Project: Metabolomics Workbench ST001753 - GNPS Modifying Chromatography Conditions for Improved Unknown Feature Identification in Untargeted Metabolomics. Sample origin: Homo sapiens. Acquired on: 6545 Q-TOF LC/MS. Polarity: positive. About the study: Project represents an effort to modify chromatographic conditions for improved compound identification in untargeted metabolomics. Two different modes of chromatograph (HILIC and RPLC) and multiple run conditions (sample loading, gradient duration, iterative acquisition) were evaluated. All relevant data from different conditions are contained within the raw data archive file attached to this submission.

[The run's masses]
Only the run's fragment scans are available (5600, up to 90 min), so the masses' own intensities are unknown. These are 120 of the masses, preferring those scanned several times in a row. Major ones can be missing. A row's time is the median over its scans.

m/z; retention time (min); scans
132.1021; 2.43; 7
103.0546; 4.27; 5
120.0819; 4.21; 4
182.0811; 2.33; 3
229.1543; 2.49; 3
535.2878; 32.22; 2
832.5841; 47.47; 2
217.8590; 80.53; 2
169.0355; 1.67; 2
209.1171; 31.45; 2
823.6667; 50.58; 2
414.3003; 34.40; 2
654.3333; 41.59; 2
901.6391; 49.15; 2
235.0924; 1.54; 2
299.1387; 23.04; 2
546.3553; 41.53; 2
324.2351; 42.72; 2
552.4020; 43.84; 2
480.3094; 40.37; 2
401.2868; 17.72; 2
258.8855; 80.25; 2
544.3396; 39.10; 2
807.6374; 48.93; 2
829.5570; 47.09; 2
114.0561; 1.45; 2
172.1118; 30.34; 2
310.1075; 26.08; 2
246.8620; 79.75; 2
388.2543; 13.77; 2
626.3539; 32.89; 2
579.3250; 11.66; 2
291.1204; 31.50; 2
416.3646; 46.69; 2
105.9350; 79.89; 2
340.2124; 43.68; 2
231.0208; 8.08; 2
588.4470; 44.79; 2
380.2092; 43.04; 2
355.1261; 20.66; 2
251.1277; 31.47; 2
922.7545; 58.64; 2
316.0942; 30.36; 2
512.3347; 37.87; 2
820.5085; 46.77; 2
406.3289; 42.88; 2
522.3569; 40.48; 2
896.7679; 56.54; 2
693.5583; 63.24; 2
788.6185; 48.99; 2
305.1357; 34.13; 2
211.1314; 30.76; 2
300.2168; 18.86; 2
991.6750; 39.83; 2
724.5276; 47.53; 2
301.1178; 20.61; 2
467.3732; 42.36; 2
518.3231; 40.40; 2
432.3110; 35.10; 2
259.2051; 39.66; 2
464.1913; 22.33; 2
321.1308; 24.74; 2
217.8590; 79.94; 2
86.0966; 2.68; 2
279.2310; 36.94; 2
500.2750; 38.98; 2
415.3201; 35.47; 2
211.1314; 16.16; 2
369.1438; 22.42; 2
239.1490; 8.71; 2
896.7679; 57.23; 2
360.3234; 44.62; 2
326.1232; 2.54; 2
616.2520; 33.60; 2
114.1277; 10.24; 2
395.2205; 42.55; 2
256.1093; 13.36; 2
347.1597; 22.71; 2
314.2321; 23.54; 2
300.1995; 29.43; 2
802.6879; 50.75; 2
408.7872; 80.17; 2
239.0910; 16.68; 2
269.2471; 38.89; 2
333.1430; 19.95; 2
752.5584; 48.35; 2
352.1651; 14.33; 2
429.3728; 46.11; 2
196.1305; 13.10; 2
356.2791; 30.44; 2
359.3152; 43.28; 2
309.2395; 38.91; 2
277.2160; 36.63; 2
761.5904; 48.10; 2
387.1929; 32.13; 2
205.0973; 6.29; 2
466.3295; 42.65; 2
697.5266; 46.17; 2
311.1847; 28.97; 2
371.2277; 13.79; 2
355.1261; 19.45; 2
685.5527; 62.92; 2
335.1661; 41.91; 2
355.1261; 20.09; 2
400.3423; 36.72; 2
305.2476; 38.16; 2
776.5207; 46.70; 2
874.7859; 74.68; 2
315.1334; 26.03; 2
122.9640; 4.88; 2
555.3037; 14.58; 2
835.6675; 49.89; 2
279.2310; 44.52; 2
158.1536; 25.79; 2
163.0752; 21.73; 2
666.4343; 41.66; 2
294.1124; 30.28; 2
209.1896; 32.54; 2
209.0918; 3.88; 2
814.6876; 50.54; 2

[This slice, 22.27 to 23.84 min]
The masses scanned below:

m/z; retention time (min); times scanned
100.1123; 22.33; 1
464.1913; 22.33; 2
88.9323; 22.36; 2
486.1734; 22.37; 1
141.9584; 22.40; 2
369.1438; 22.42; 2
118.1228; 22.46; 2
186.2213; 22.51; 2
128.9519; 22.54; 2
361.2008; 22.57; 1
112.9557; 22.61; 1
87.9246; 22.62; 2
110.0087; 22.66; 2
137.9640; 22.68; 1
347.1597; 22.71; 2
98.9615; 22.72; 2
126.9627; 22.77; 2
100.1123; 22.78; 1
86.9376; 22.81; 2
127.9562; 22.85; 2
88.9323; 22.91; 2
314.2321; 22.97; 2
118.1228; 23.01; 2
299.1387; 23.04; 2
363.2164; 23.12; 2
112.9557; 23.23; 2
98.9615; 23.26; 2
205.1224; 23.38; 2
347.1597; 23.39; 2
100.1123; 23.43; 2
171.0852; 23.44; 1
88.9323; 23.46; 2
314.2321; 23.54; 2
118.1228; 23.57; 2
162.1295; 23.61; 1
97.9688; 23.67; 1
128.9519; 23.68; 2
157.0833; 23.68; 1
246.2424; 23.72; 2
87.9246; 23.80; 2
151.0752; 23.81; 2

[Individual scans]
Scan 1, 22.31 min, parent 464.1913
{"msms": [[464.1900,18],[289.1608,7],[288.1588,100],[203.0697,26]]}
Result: C23H30NO9+; most likely C23H29NO9 as [M+H]+. No structure assigned.
Candidates for C23H29NO9 [M+H]+, with the chance of each:
COc1cc(C=CC=CC(=O)N2CCCCC2)ccc1OC1OC(C(=O)O)C(O)C(O)C1O (in silico), p=0.20
something else, p=0.80
Annotated peaks:
m/z 203.0697 C12H11O3+
m/z 288.1588 C17H22NO3+
m/z 464.1900 C23H30NO9+ precursor

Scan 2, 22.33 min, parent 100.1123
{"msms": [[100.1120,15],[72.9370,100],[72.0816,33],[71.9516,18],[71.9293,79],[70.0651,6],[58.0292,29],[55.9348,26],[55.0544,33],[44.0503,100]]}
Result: The ion is C6H14N+. Possibly formed in the source. Some main peaks are unassigned, so the spectrum may be mixed.

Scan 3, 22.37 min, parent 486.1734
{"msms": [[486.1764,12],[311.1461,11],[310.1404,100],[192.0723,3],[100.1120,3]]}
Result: Comes out with scan 1, and together they fit one molecule, C23H29NO9, as [M+H]+ there and [M+Na]+ here. So this ion is probably C23H29NNaO9+.
Annotated peaks:
m/z 310.1404 C17H21NNaO3+
m/z 486.1764 C23H29NNaO9+ precursor

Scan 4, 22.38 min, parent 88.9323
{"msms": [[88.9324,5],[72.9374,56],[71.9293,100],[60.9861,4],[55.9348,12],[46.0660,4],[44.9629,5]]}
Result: Likely inorganic or metal-containing ion.

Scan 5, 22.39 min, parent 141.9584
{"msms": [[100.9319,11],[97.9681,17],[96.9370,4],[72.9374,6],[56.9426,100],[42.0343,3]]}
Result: Likely inorganic or metal-containing ion.

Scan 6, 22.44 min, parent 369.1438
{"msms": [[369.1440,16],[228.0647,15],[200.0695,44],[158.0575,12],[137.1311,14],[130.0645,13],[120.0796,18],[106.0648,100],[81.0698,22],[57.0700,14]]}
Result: C20H21N2O5+; most likely C20H20N2O5 as [M+H]+. No structure assigned.
Candidates for C20H20N2O5 [M+H]+, with the chance of each:
COC(=O)CCc1ccc(NC2CC(=O)N(c3ccc(O)cc3)C2=O)cc1, p=0.23
CC(=O)Nc1ccc(CC(=O)OCC(=O)Nc2cccc(C(C)=O)c2)cc1, p=0.03
CC(=O)Nc1ccc(CC(=O)OCC(=O)c2ccc(NC(C)=O)cc2)cc1, p=0.03
something else, p=0.71
Annotated peaks:
m/z 57.0700 C4H9+
m/z 81.0698 C6H9+
m/z 106.0648 C7H8N+
m/z 120.0796 C8H10N+
m/z 130.0645 C9H8N+
m/z 200.0695 C12H10NO2+
m/z 228.0647 C13H10NO3+
m/z 369.1440 C20H21N2O5+ precursor

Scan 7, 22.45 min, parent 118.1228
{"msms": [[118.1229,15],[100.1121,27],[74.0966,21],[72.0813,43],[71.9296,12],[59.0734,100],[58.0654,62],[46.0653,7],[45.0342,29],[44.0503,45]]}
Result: [M+H]+ of C6H15NO, probably N,N-Diethylethanolamine, CCN(CC)CCO.
Candidates for C6H15NO [M+H]+, with the chance of each:
N,N-Diethylethanolamine, CCN(CC)CCO, p=0.80
something else, p=0.20
Annotated peaks:
m/z 44.0503 C2H6N+ loss of C4H10O
m/z 45.0342 C2H5O+ loss of C4H11N
m/z 46.0653 C2H8N+ loss of C4H8O
m/z 58.0654 C3H8N+ loss of C3H8O
m/z 72.0813 C4H10N+ loss of C2H6O
m/z 74.0966 C4H12N+ loss of C2H4O
m/z 100.1121 C6H14N+ loss of H2O
m/z 118.1229 C6H16NO+ precursor

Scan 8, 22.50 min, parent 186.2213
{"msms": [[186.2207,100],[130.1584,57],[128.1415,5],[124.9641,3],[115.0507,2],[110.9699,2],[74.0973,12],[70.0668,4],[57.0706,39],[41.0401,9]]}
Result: Tentative composition C12H28N+. This spectrum alone may not be enough to confirm it.
Annotated peaks:
m/z 57.0706 C4H9+
m/z 74.0973 C4H12N+
m/z 130.1584 C8H20N+ loss of C4H8
m/z 186.2207 C12H28N+ precursor

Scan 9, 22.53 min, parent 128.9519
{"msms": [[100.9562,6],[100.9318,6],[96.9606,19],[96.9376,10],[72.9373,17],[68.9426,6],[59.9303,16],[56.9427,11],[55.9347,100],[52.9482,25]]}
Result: Likely inorganic or metal-containing ion.

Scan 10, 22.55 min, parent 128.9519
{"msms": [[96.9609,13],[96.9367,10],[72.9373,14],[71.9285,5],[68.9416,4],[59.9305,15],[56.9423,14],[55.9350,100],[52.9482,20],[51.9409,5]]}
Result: Likely inorganic or metal-containing ion.

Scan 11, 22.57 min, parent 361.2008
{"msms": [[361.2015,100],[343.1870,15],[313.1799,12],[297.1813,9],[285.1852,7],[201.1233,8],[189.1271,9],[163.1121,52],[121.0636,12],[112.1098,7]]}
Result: C21H29O5+; most likely C21H28O5 as [M+H]+. No structure assigned.
Annotated peaks:
m/z 121.0636 C8H9O+
m/z 163.1121 C11H15O+
m/z 189.1271 C13H17O+
m/z 285.1852 C19H25O2+ loss of C2H4O3
m/z 313.1799 C20H25O3+ loss of CH4O2
m/z 361.2015 C21H29O5+ precursor

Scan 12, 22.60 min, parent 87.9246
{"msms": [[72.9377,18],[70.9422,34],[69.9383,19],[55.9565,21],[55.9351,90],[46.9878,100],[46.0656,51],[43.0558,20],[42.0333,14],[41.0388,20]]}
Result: No annotation.

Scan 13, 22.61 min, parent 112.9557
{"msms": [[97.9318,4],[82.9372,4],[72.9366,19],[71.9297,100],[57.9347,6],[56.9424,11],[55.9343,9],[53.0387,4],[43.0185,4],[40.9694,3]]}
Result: Likely inorganic or metal-containing ion.

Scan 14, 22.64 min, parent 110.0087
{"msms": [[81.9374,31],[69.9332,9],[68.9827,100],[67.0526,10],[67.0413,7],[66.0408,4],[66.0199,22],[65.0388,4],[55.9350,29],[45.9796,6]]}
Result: Likely inorganic or metal-containing ion.

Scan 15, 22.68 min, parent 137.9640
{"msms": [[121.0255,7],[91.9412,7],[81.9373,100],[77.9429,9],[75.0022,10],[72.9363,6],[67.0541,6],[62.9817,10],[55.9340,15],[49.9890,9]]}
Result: Likely inorganic or metal-containing ion.

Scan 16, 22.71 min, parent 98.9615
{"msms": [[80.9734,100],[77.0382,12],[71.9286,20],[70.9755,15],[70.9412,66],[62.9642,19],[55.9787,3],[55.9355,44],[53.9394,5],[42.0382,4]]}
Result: Likely inorganic or metal-containing ion.

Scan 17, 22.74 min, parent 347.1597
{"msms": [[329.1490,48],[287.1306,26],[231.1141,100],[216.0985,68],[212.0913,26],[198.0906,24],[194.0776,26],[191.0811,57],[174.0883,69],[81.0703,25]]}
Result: Tentative composition C18H23N2O5+.
Annotated peaks:
m/z 81.0703 C6H9+
m/z 191.0811 C10H11N2O2+
m/z 198.0906 C13H12NO+
m/z 212.0913 C10H14NO4+
m/z 231.1141 C13H15N2O2+
m/z 329.1490 C18H21N2O4+ loss of H2O

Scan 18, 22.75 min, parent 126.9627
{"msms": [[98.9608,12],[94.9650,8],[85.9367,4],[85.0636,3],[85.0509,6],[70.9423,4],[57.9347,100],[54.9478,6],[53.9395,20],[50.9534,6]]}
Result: Likely inorganic or metal-containing ion.

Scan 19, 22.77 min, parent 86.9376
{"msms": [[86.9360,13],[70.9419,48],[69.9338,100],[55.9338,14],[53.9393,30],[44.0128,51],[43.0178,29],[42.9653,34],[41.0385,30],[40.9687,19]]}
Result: Unknown.

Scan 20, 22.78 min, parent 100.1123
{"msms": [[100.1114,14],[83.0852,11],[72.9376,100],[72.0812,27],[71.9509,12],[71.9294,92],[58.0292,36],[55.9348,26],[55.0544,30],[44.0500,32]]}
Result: C6H14N+; most likely C6H13N as [M+H]+. No structure assigned. Some main peaks are unassigned, so the spectrum may be mixed.

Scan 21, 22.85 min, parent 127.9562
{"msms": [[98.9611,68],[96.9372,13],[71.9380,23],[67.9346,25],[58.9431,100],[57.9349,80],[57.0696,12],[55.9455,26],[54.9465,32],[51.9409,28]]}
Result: Likely inorganic or metal-containing ion.

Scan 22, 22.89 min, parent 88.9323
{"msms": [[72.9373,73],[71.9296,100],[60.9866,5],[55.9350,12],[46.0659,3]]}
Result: Likely inorganic or metal-containing ion.

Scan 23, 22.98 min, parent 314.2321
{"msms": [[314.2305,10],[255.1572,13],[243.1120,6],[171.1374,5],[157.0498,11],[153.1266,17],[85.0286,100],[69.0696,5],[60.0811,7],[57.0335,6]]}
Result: CAR 10:1, C17H31NO4, [M+H]+; acylcarnitine by its class-specific fragments.
Annotated peaks:
m/z 57.0335 C3H5O+
m/z 60.0811 C3H10N+
m/z 69.0696 C5H9+
m/z 85.0286 C4H5O2+
m/z 153.1266 C10H17O+
m/z 157.0498 C7H9O4+
m/z 171.1374 C10H19O2+
m/z 255.1572 C14H23O4+ loss of C3H9N
m/z 314.2305 C17H32NO4+ precursor

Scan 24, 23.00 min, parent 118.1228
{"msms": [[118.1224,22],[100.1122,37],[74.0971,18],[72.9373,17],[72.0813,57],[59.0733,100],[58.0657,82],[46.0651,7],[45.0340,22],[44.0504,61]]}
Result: [M+H]+ of C6H15NO, probably N,N-Diethylethanolamine, CCN(CC)CCO.
Candidates for C6H15NO [M+H]+, with the chance of each:
N,N-Diethylethanolamine, CCN(CC)CCO, p=0.80
something else, p=0.20
Annotated peaks:
m/z 44.0504 C2H6N+ loss of C4H10O
m/z 45.0340 C2H5O+ loss of C4H11N
m/z 46.0651 C2H8N+ loss of C4H8O
m/z 58.0657 C3H8N+ loss of C3H8O
m/z 72.0813 C4H10N+ loss of C2H6O
m/z 74.0971 C4H12N+ loss of C2H4O
m/z 100.1122 C6H14N+ loss of H2O
m/z 118.1224 C6H16NO+ precursor

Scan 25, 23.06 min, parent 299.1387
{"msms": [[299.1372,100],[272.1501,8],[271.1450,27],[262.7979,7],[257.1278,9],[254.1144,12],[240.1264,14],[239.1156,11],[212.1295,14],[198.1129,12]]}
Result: C17H19N2O3+; most likely C17H18N2O3 as [M+H]+. No structure assigned.

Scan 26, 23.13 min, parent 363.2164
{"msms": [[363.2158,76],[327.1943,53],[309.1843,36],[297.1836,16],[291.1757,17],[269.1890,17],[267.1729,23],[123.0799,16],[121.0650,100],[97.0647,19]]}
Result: Level 2: Hydrocortisone | C21H30O5 | [M+H]+ | CC12CCC(=O)C=C1CCC1C2C(O)CC2(C)C1CCC2(O)C(=O)CO.
Annotated peaks:
m/z 97.0647 C6H9O+
m/z 121.0650 C8H9O+
m/z 123.0799 C8H11O+
m/z 267.1729 C19H23O+
m/z 269.1890 C19H25O+ loss of C2H6O4
m/z 291.1757 C21H23O+
m/z 297.1836 C20H25O2+
m/z 309.1843 C21H25O2+ loss of 3 H2O
m/z 327.1943 C21H27O3+ loss of 2 H2O
m/z 363.2158 C21H31O5+ precursor

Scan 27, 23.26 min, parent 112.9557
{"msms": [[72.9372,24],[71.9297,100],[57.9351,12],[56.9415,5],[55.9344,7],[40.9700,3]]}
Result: Likely inorganic or metal-containing ion.

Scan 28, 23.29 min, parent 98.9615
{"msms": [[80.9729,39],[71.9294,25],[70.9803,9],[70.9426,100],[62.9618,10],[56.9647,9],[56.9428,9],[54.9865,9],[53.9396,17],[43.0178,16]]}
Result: Likely inorganic or metal-containing ion.

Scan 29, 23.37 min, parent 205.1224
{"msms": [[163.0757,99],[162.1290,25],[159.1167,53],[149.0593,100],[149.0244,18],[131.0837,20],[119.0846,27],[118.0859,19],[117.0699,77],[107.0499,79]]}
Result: C13H17O2+; most likely C13H16O2 as [M+H]+. No structure assigned.
Candidates, with the chance of each:
2-Hydroxyibuprofen, CC(C(=O)O)c1ccc(CC(C)(C)O)cc1 as [M+H-H2O]+, p=0.06
2-[4-(2-methylprop-2-enyl)phenyl]propanoic acid, C=C(C)Cc1ccc(C(C)C(=O)O)cc1 as [M+H]+, p=0.04
something else, p=0.90
Annotated peaks:
m/z 107.0499 C7H7O+ loss of C6H10O
m/z 117.0699 C9H9+ loss of C4H8O2
m/z 119.0846 C9H11+ loss of C4H6O2
m/z 149.0593 C9H9O2+ loss of C4H8
m/z 159.1167 C12H15+ loss of CH2O2
m/z 163.0757 C10H11O2+ loss of C3H6

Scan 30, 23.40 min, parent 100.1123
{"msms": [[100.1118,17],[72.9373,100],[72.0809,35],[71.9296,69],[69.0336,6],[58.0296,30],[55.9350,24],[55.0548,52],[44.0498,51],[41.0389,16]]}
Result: C6H14N+; most likely C6H13N as [M+H]+. No structure assigned. Some main peaks are unassigned, so the spectrum may be mixed.

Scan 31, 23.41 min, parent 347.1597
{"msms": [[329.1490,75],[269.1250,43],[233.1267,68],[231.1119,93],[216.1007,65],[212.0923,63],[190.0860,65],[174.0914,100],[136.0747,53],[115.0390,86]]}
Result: C18H23N2O5+; most likely C18H22N2O5 as [M+H]+. No structure assigned.
Annotated peaks:
m/z 115.0390 C5H7O3+
m/z 136.0747 C8H10NO+
m/z 174.0914 C11H12NO+
m/z 190.0860 C11H12NO2+
m/z 212.0923 C10H14NO4+
m/z 216.1007 C13H14NO2+
m/z 231.1119 C13H15N2O2+
m/z 233.1267 C13H17N2O2+
m/z 329.1490 C18H21N2O4+ loss of H2O

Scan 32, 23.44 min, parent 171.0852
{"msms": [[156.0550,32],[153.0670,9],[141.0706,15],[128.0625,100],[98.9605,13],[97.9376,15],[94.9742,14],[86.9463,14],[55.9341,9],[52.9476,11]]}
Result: No annotation.

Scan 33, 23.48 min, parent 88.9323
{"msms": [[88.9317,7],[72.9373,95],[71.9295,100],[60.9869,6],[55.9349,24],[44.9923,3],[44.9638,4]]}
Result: Likely inorganic or metal-containing ion.

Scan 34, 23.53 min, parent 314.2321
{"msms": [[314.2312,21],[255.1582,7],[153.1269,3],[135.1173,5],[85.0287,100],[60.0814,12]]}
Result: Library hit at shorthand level: CAR 10:1 | C17H32NO4 | [M]+. Double-bond position and branching are not determined.
Annotated peaks:
m/z 60.0814 C3H10N+
m/z 85.0287 C4H5O2+
m/z 135.1173 C10H15+
m/z 153.1269 C10H17O+
m/z 255.1582 C14H23O4+ loss of C3H9N
m/z 314.2312 C17H32NO4+ precursor

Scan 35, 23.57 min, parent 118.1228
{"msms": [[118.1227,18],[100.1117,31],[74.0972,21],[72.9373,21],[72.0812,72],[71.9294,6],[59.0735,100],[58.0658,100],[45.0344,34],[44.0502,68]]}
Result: The ion is C6H16NO+.
Annotated peaks:
m/z 44.0502 C2H6N+ loss of C4H10O
m/z 45.0344 C2H5O+ loss of C4H11N
m/z 58.0658 C3H8N+ loss of C3H8O
m/z 72.0812 C4H10N+ loss of C2H6O
m/z 74.0972 C4H12N+ loss of C2H4O
m/z 100.1117 C6H14N+ loss of H2O
m/z 118.1227 C6H16NO+ precursor

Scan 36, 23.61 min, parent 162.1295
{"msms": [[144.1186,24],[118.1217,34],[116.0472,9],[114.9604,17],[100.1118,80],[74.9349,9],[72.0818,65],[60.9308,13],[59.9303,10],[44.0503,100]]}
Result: Mass differences fit H2O to 144.1186. Fragments with one fitting formula: 100.1118 C6H14N+, 44.0503 C2H6N+.

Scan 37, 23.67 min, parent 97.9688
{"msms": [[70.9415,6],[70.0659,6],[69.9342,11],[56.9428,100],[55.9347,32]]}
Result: Likely inorganic or metal-containing ion.

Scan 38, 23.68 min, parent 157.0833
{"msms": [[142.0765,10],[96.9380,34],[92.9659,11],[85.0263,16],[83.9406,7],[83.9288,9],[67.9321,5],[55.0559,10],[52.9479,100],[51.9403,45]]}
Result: Likely inorganic or metal-containing ion.

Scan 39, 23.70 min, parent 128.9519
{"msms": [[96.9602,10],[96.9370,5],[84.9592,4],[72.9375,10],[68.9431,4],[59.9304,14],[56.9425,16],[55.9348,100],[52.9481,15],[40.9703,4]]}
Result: Likely inorganic or metal-containing ion.

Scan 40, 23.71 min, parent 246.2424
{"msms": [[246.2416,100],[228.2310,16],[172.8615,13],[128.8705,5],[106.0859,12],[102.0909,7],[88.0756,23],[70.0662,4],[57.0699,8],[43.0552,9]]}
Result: The ion is C14H32NO2+.
Candidates, with the chance of each:
2-[decyl(2-hydroxyethyl)amino]ethanol, CCCCCCCCCCN(CCO)CCO as [M+H]+, p=0.35
Myristic acid, CCCCCCCCCCCCCC(=O)O as [M+NH4]+, p=0.10
something else, p=0.55
Annotated peaks:
m/z 43.0552 C3H7+
m/z 57.0699 C4H9+
m/z 70.0662 C4H8N+
m/z 88.0756 C4H10NO+
m/z 102.0909 C5H12NO+
m/z 106.0859 C4H12NO2+
m/z 228.2310 C14H30NO+ loss of H2O
m/z 246.2416 C14H32NO2+ precursor

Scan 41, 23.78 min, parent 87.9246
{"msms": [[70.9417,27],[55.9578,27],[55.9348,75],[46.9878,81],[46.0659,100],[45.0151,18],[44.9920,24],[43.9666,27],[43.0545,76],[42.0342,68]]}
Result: No confident match or formula.

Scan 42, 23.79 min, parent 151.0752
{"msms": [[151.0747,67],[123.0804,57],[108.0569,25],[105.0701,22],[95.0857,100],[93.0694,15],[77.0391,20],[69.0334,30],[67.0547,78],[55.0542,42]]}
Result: The ion is C9H11O2+.
Candidates for C9H10O2 [M+H]+, with the chance of each:
CC1=CC(=O)C(C)=C(C)C1=O, p=0.09
CC=Cc1ccc(C)c(=O)o1 (in silico), p=0.03
something else, p=0.88
Annotated peaks:
m/z 55.0542 C4H7+ loss of C5H4O2
m/z 67.0547 C5H7+ loss of C4H4O2
m/z 69.0334 C4H5O+ loss of C5H6O
m/z 77.0391 C6H5+ loss of C3H6O2
m/z 93.0694 C7H9+ loss of C2H2O2
m/z 95.0857 C7H11+ loss of C2O2
m/z 105.0701 C8H9+ loss of CH2O2
m/z 123.0804 C8H11O+ loss of CO
m/z 151.0747 C9H11O2+ precursor

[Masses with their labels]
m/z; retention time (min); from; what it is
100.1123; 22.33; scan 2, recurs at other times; probably C6H14N+ (the spectrum may be mixed) (perhaps background, or a peak's tail)
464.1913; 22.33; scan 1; probably C23H29NO9 [M+H]+
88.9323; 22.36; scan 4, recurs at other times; probably an inorganic or metal-containing ion (perhaps background, or a peak's tail)
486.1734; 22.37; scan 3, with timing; probably [M+Na]+ of the molecule that gives 464.1913 (C23H29NO9)
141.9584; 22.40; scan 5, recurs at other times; probably an inorganic or metal-containing ion (perhaps background, or a peak's tail)
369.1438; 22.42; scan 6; probably C20H20N2O5 [M+H]+
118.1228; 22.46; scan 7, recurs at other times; likely N,N-Diethylethanolamine, C6H15NO [M+H]+, usually a lab contaminant (perhaps background, or a peak's tail)
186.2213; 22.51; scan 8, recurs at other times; tentatively C12H28N+ (perhaps background, or a peak's tail)
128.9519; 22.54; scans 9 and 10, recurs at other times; probably an inorganic or metal-containing ion (perhaps background, or a peak's tail)
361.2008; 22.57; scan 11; probably C21H28O5 [M+H]+
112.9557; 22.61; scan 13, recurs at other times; probably an inorganic or metal-containing ion (perhaps background, or a peak's tail)
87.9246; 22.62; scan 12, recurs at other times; unassigned (perhaps background, or a peak's tail)
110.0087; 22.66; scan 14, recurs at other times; probably an inorganic or metal-containing ion (perhaps background, or a peak's tail)
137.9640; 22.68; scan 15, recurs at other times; probably an inorganic or metal-containing ion (perhaps background, or a peak's tail)
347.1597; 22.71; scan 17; tentatively C18H23N2O5+
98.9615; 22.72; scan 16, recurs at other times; probably an inorganic or metal-containing ion (perhaps background, or a peak's tail)
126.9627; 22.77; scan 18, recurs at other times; probably an inorganic or metal-containing ion (perhaps background, or a peak's tail)
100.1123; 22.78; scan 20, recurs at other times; probably C6H13N [M+H]+ (the spectrum may be mixed) (perhaps background, or a peak's tail)
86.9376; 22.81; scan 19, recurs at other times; unassigned (perhaps background, or a peak's tail)
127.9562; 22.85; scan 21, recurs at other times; probably an inorganic or metal-containing ion (perhaps background, or a peak's tail)
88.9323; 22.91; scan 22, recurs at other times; probably an inorganic or metal-containing ion (perhaps background, or a peak's tail)
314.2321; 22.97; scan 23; CAR 10:1, C17H31NO4 [M+H]+
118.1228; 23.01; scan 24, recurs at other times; likely N,N-Diethylethanolamine, C6H15NO [M+H]+, usually a lab contaminant (perhaps background, or a peak's tail)
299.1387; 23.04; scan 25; probably C17H18N2O3 [M+H]+
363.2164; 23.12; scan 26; putatively Hydrocortisone, C21H30O5 [M+H]+
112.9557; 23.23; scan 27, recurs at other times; probably an inorganic or metal-containing ion (perhaps background, or a peak's tail)
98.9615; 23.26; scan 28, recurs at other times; probably an inorganic or metal-containing ion (perhaps background, or a peak's tail)
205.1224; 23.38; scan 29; probably C13H16O2 [M+H]+
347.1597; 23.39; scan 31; probably C18H22N2O5 [M+H]+
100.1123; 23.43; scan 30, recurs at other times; probably C6H13N [M+H]+ (the spectrum may be mixed) (perhaps background, or a peak's tail)
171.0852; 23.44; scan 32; unassigned
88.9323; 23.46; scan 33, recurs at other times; probably an inorganic or metal-containing ion (perhaps background, or a peak's tail)
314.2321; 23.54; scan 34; putatively CAR 10:1, C17H32NO4 [M]+
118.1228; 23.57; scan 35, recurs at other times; C6H16NO+ (perhaps background, or a peak's tail)
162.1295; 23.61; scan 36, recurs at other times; unassigned (perhaps background, or a peak's tail)
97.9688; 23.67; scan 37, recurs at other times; probably an inorganic or metal-containing ion (perhaps background, or a peak's tail)
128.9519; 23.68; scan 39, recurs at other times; probably an inorganic or metal-containing ion (perhaps background, or a peak's tail)
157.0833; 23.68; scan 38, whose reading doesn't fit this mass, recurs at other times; unassigned (perhaps background, or a peak's tail)
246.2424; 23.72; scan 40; C14H32NO2+
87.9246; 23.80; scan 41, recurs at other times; unassigned (perhaps background, or a peak's tail)
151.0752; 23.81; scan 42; C9H11O2+

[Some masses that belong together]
- At 22.33 min, 2 masses probably come from one molecule, C23H29NO9: 464.1913 [M+H]+ and 486.1734 [M+Na]+.